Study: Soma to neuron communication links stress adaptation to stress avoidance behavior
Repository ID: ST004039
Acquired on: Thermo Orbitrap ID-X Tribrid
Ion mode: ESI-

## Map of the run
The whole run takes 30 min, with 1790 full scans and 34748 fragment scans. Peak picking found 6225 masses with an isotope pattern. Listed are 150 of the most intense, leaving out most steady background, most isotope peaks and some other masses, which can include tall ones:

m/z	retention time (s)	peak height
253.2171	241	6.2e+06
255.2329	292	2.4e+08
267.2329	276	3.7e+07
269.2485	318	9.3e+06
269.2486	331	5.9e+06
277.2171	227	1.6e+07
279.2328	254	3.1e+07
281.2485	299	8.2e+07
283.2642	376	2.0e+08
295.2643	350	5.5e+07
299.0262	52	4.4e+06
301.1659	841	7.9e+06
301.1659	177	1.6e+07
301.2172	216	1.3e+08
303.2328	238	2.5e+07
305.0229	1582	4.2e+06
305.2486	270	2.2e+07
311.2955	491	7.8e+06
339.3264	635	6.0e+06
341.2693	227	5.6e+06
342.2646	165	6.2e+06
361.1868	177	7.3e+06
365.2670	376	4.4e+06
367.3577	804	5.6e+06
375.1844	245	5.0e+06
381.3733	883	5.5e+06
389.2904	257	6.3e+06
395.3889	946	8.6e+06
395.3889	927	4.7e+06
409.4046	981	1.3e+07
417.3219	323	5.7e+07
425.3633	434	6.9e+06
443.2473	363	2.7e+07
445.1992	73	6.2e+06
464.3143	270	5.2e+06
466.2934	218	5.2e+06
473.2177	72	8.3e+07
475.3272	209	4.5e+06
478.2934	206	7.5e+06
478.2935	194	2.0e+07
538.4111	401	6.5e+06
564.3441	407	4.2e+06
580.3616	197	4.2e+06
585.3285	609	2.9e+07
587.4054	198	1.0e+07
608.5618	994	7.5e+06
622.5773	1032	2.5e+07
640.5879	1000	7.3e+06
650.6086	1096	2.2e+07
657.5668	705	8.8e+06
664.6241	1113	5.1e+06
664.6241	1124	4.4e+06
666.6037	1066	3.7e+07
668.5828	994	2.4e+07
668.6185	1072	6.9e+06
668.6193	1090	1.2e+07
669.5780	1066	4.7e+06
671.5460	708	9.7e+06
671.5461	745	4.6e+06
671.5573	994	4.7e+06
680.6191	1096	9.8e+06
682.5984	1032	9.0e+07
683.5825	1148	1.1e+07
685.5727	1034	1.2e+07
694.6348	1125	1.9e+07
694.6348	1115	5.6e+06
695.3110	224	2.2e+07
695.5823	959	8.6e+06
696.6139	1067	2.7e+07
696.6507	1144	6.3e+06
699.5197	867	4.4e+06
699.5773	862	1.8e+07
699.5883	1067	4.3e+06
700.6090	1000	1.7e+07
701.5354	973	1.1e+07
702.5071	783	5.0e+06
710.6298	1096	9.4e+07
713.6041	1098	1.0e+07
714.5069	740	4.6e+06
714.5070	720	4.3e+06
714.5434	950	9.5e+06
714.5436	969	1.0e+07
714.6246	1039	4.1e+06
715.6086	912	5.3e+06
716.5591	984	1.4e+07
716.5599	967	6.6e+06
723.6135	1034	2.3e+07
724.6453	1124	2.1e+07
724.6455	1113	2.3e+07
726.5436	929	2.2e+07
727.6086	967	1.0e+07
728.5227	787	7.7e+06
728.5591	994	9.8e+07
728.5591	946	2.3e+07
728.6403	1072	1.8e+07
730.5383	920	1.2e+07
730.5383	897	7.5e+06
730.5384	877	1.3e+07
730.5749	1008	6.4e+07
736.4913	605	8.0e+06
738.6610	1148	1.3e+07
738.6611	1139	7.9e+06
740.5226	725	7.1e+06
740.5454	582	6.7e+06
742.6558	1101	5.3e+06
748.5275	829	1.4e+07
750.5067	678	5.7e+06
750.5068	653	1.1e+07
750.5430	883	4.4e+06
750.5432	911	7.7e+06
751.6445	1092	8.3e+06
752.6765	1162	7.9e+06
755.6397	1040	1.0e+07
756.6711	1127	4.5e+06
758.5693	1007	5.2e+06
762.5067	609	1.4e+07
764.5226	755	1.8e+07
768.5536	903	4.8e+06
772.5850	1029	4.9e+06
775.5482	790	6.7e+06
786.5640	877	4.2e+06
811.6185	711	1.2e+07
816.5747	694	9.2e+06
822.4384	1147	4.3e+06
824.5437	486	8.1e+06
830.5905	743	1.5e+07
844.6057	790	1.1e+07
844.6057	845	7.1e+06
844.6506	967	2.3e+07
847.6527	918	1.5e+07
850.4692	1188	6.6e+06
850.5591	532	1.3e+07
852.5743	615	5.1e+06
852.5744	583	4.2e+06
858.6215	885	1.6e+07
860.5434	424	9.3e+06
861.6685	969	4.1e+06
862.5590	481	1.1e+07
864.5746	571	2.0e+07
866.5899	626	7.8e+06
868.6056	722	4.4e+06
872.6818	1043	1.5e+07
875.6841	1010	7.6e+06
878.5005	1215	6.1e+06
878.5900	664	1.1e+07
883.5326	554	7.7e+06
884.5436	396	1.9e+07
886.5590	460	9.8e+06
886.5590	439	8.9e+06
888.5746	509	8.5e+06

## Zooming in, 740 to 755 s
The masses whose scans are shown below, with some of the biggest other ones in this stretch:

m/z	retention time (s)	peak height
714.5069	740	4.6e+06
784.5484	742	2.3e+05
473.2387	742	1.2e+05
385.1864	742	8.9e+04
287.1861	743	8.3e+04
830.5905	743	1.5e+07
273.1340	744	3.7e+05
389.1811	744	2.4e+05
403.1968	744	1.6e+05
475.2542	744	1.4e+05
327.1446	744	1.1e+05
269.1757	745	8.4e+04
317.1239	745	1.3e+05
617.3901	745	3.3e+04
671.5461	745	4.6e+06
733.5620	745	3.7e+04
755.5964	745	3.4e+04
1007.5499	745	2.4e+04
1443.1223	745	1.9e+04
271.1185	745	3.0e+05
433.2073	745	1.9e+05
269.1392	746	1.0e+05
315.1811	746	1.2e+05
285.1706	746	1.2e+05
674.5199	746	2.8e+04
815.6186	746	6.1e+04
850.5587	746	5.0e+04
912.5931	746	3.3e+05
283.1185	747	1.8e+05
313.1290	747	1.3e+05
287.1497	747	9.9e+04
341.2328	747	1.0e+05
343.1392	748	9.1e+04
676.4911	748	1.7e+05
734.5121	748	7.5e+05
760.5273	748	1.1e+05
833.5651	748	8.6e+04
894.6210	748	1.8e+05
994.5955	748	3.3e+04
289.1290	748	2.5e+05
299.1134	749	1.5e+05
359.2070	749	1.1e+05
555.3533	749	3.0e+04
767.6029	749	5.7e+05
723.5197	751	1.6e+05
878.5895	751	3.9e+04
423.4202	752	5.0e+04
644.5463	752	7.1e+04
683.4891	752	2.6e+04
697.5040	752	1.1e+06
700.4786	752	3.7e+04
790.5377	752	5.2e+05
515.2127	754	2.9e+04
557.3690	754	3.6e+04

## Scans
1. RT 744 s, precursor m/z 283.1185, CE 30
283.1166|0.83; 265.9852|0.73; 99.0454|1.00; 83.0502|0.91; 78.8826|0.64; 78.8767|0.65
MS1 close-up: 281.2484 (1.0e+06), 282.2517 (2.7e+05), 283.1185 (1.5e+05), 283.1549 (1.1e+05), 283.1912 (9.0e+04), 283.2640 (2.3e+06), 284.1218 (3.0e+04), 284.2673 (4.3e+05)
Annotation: Tentative composition C14H19O6-. The spectrum may be mixed.

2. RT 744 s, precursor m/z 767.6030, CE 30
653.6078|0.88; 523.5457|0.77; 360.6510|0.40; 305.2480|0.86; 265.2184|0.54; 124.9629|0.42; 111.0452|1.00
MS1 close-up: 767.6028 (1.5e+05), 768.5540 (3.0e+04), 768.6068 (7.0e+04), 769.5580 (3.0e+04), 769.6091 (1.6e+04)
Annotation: Tentative composition C45H83O9-.

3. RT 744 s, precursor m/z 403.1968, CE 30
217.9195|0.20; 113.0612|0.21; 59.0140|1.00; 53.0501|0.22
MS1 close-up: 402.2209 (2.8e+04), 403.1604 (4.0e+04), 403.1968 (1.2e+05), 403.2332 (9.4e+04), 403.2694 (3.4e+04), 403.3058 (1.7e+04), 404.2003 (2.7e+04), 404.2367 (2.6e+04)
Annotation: Fragment formulas: 113.0612 C6H9O2-, 59.0140 C2H3O2-. Tentative composition C19H31O9-. The spectrum may be mixed.

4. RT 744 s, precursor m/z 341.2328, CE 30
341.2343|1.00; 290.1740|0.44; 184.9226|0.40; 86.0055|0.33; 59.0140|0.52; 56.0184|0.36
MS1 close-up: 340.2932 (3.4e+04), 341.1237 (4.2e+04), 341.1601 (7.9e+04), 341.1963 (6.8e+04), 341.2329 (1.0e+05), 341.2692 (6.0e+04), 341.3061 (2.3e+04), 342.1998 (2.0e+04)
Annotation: Tentative composition C19H33O5-. Some main peaks are unassigned, so the spectrum may be mixed. The spectrum may be mixed.

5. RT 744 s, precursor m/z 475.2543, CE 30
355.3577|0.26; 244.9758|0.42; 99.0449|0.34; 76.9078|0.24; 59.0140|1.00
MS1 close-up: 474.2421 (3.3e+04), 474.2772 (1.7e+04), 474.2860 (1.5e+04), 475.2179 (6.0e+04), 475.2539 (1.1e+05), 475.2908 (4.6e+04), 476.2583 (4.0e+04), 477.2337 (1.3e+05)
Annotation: The ion is C23H39O10-. A better scan would help confirm this.

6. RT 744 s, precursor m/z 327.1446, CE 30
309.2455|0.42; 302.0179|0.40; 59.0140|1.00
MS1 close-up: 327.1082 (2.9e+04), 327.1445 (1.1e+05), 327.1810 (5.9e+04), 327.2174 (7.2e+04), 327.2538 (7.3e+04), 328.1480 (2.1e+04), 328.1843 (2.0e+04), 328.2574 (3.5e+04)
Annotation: Tentative composition C16H23O7-. The spectrum may be mixed.

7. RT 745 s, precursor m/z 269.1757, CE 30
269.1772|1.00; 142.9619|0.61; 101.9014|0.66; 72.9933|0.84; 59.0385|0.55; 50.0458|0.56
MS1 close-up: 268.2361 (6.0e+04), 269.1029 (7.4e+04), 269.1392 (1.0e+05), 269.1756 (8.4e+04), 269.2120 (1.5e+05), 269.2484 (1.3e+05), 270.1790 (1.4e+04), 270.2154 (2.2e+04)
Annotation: Tentative composition C15H25O4-. The spectrum may be mixed.

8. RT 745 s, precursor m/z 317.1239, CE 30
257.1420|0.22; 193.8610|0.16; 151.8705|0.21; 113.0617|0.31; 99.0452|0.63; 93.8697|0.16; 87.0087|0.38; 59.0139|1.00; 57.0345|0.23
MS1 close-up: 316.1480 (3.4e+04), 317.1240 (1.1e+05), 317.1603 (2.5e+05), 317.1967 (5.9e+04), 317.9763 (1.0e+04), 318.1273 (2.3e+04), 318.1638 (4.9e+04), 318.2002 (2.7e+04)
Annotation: Tentative composition C14H21O8-. The spectrum may be mixed.

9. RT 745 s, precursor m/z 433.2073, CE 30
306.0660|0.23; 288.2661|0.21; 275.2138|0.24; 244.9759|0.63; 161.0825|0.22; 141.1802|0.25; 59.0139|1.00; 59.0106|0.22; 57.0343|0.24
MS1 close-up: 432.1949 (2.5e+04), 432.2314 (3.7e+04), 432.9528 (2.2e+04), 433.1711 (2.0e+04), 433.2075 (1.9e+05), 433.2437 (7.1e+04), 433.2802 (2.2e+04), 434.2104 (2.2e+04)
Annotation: Tentative composition C20H33O10-. A better scan would help confirm this. Some main peaks are unassigned, so the spectrum may be mixed.

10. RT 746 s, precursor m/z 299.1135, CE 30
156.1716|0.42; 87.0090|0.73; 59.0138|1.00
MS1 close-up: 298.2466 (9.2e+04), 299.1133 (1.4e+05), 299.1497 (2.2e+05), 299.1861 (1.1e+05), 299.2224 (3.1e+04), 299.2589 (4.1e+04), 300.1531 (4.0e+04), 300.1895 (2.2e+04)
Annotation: Assigned product ions: 87.0090 C3H3O3-, 59.0138 C2H3O2-. Tentative composition C14H19O7-. The spectrum may be mixed.

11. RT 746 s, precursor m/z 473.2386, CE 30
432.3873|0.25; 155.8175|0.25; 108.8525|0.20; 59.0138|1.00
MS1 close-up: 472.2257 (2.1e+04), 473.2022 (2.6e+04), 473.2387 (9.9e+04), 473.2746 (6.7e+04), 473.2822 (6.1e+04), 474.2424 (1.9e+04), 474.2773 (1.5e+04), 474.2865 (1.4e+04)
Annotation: Tentative composition C23H37O10-. A better scan would help confirm this. The spectrum may be mixed.

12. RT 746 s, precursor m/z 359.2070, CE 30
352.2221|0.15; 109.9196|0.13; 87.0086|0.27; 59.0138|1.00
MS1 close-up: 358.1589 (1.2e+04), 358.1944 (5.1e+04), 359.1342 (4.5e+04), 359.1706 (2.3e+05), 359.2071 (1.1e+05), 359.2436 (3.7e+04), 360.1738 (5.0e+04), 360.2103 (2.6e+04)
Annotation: Fragments: 87.0086 C3H3O3-, 59.0138 C2H3O2-. Tentative composition C18H31O7-. The spectrum may be mixed.

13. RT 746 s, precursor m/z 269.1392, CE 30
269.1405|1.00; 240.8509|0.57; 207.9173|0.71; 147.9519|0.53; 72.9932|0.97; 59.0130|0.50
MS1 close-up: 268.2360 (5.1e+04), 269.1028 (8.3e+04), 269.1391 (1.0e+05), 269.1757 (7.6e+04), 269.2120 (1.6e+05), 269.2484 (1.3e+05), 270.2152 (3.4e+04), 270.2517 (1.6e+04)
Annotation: Tentative composition C14H21O5-. The spectrum may be mixed.

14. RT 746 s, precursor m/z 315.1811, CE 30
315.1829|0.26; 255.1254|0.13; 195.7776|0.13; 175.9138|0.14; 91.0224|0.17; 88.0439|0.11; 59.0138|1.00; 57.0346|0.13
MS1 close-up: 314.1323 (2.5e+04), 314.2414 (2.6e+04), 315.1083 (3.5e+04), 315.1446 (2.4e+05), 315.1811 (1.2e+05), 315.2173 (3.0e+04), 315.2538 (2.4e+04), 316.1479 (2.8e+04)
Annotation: The ion is C16H27O6-. A better scan would help confirm this. The spectrum may be mixed.

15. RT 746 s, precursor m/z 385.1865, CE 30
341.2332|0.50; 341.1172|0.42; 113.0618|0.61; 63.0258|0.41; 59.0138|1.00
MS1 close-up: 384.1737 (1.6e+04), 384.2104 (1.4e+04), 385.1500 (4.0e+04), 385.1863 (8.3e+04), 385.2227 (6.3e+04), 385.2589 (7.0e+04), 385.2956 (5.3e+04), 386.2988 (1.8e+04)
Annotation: Tentative composition C19H29O8-. A better scan would help confirm this. The spectrum may be mixed.

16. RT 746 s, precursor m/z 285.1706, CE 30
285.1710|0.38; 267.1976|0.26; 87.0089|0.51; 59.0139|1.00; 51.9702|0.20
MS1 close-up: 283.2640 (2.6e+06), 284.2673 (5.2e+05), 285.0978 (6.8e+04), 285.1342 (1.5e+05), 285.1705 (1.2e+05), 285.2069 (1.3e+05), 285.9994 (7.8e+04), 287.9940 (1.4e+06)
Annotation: Tentative composition C15H25O5-. The spectrum may be mixed.

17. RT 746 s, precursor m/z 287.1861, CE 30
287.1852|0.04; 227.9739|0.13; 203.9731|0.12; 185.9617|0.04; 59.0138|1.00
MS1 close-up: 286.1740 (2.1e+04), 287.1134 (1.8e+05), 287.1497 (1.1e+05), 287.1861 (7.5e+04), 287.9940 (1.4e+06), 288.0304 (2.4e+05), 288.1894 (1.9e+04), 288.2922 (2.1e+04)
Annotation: Tentative composition C15H27O5-. Another ion of the same compound would help confirm this. The spectrum may be mixed.

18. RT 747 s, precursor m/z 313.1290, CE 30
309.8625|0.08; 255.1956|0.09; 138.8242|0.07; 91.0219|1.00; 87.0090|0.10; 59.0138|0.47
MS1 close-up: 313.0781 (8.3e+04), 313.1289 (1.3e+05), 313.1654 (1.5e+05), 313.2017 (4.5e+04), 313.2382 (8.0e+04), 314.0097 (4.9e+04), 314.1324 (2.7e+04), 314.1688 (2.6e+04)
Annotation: Tentative composition C15H21O7-. A better scan would help confirm this. Some main peaks are unassigned, so the spectrum may be mixed. The spectrum may be mixed.

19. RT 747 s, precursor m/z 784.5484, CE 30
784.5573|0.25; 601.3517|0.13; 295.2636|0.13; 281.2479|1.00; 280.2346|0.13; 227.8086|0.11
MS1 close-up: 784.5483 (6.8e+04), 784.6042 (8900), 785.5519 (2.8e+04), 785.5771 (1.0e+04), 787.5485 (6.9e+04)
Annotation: Fragment formulas: 601.3517 C31H54O9P-, 295.2636 C19H35O2-, 281.2479 C18H33O2-. Ion C43H79NO9P-, likely [M-H]- of C43H80NO9P; structure open. Likely class: Glycerophospholipids.
Possible structures for C43H80NO9P [M-H]- (probability): CCCCCCCCC=CCCCCCCCC(=O)OCC(COP(=O)(O)OCCNC(C)=O)OC(=O)CCCCCCCC=CCCCCCCCC 0.18; CCCCCCCCC=CCCCCCCCC(=O)OCC(COP(=O)(O)OCC(N)C(C)=O)OC(=O)CCCCCCCC=CCCCCCCCC 0.06; other 0.76

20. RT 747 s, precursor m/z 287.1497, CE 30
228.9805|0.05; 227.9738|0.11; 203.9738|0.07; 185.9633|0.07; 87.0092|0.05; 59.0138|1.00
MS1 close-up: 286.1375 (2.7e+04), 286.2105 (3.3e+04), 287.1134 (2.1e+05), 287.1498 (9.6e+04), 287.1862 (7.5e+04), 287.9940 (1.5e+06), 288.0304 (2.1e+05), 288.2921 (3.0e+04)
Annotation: Tentative composition C14H23O6-. The spectrum may be mixed.

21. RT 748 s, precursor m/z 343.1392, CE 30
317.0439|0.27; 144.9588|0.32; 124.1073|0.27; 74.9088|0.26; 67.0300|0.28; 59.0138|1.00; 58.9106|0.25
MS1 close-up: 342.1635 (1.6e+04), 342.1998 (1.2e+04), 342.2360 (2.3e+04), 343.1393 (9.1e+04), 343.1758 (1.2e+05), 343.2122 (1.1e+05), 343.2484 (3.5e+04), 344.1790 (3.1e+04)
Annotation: The ion is C16H23O8-. A better scan would help confirm this. Some main peaks are unassigned, so the spectrum may be mixed. The spectrum may be mixed.

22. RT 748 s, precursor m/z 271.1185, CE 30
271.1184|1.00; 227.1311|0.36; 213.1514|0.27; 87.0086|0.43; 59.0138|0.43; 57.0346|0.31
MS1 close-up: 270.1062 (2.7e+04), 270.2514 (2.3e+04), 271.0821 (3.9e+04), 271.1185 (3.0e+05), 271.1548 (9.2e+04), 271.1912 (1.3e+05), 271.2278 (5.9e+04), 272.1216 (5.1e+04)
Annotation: Tentative composition C13H19O6-. The spectrum may be mixed.

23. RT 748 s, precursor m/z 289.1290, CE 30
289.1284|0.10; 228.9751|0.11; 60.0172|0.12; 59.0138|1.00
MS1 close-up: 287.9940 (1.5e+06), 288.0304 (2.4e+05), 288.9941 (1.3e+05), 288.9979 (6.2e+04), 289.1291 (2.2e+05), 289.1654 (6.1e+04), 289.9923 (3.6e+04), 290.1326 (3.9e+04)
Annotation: The ion is C13H21O7-. A better scan would help confirm this. The spectrum may be mixed.

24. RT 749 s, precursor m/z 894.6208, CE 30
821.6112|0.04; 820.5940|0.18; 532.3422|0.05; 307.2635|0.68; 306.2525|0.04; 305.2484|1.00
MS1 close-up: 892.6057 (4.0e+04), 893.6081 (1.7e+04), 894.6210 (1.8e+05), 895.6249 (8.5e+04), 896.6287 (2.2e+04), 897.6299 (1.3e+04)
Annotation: Assigned product ions: 532.3422 C27H51NO7P-, 307.2635 C20H35O2-, 305.2484 C20H33O2-. Ion C50H89NO10P-, likely [M+CH3COO]- of C48H86NO8P; structure open. Likely class: Glycerophospholipids.

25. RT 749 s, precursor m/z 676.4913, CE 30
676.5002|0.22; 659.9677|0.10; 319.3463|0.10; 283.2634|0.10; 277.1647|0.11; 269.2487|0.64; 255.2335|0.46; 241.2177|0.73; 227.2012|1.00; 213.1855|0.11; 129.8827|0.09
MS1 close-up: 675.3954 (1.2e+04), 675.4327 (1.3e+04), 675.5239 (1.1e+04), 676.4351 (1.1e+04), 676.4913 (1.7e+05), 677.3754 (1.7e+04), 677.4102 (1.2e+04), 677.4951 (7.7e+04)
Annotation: Fragment formulas: 283.2634 C18H35O2-, 269.2487 C17H33O2-, 255.2335 C16H31O2-, 241.2177 C15H29O2-, 227.2012 C14H27O2-, 213.1855 C13H25O2-. The ion is C36H71NO8P-. Likely class: Glycerophospholipids.

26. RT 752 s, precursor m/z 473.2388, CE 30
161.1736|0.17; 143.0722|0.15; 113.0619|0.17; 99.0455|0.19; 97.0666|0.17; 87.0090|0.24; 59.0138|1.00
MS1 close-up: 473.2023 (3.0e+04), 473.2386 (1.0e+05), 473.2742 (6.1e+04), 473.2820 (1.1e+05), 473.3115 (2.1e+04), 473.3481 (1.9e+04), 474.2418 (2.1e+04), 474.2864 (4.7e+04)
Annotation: The ion is C23H37O10-. Another ion of the same compound would help confirm this.

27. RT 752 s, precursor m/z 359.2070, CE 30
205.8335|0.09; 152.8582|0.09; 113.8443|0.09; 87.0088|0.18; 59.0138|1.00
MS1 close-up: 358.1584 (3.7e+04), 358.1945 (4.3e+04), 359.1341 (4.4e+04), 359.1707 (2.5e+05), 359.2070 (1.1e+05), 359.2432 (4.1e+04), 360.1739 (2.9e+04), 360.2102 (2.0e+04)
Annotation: Fragment formulas: 87.0088 C3H3O3-, 59.0138 C2H3O2-. The ion is C18H31O7-.

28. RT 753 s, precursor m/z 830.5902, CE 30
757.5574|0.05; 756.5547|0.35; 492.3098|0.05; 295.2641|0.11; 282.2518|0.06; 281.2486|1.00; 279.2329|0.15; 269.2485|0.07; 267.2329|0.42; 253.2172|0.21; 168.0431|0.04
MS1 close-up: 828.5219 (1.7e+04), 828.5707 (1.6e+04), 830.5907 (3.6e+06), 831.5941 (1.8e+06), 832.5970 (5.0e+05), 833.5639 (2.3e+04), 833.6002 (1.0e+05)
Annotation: Assigned product ions: 281.2486 C18H33O2-, 267.2329 C17H31O2-. Lipid: PC 17:1_18:1 (C43H82NO8P, [M+CH3COO]-).

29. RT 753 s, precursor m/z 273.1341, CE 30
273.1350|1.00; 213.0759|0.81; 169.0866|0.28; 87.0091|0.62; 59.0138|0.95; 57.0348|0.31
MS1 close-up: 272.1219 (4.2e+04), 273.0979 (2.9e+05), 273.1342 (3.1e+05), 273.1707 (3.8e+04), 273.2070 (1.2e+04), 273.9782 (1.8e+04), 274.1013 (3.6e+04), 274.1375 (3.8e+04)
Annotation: The ion is C13H21O6-.

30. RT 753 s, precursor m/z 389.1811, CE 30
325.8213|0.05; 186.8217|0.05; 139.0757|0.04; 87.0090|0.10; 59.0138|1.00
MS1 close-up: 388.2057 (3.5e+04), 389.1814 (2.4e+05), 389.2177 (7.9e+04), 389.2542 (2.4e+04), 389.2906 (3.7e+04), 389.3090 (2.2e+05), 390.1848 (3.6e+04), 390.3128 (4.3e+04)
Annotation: The ion is C18H29O9-.

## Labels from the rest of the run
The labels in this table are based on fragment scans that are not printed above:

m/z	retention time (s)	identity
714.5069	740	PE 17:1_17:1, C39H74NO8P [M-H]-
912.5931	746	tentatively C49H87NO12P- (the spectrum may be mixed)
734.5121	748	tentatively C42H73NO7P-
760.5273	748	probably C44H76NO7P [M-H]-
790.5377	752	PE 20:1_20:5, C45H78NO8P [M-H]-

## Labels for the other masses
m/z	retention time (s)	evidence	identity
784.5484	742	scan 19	probably C43H80NO9P [M-H]-
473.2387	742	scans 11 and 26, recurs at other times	tentatively C23H37O10- (the spectrum may be mixed) (perhaps background, or a peak's tail)
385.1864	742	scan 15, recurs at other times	tentatively C19H29O8- (the spectrum may be mixed) (perhaps background, or a peak's tail)
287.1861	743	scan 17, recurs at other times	tentatively C15H27O5- (the spectrum may be mixed) (perhaps background, or a peak's tail)
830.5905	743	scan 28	PC 17:1_18:1, C43H82NO8P [M+CH3COO]-
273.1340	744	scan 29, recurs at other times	C13H21O6- (perhaps background, or a peak's tail)
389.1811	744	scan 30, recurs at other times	C18H29O9- (perhaps background, or a peak's tail)
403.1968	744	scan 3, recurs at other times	tentatively C19H31O9- (the spectrum may be mixed) (perhaps background, or a peak's tail)
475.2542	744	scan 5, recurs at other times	probably C23H39O10- (perhaps background, or a peak's tail)
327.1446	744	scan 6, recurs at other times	tentatively C16H23O7- (the spectrum may be mixed) (perhaps background, or a peak's tail)
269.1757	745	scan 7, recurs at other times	tentatively C15H25O4- (the spectrum may be mixed) (perhaps background, or a peak's tail)
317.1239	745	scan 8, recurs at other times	tentatively C14H21O8- (the spectrum may be mixed) (perhaps background, or a peak's tail)
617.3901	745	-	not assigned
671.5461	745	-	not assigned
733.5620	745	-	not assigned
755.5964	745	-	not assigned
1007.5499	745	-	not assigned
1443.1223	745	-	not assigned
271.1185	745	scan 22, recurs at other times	tentatively C13H19O6- (the spectrum may be mixed) (perhaps background, or a peak's tail)
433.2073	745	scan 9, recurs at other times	tentatively C20H33O10- (the spectrum may be mixed) (perhaps background, or a peak's tail)
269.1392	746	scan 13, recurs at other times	tentatively C14H21O5- (the spectrum may be mixed) (perhaps background, or a peak's tail)
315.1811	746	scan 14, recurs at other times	probably C16H27O6- (the spectrum may be mixed) (perhaps background, or a peak's tail)
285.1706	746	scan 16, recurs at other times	tentatively C15H25O5- (the spectrum may be mixed) (perhaps background, or a peak's tail)
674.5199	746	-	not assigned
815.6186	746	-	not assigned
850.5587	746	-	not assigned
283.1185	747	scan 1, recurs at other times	tentatively C14H19O6- (the spectrum may be mixed) (perhaps background, or a peak's tail)
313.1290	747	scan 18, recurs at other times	tentatively C15H21O7- (the spectrum may be mixed) (perhaps background, or a peak's tail)
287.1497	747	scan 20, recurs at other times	tentatively C14H23O6- (the spectrum may be mixed) (perhaps background, or a peak's tail)
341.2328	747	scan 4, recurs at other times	tentatively C19H33O5- (the spectrum may be mixed) (perhaps background, or a peak's tail)
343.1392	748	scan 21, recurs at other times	probably C16H23O8- (the spectrum may be mixed) (perhaps background, or a peak's tail)
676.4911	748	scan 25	C36H71NO8P-
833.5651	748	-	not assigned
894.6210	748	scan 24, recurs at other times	probably C48H86NO8P [M+CH3COO]- (perhaps background, or a peak's tail)
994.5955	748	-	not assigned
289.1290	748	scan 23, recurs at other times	probably C13H21O7- (the spectrum may be mixed) (perhaps background, or a peak's tail)
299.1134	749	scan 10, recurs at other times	tentatively C14H19O7- (the spectrum may be mixed) (perhaps background, or a peak's tail)
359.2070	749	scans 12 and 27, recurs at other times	tentatively C18H31O7- (the spectrum may be mixed) (perhaps background, or a peak's tail)
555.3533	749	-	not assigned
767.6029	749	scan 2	tentatively C45H83O9-
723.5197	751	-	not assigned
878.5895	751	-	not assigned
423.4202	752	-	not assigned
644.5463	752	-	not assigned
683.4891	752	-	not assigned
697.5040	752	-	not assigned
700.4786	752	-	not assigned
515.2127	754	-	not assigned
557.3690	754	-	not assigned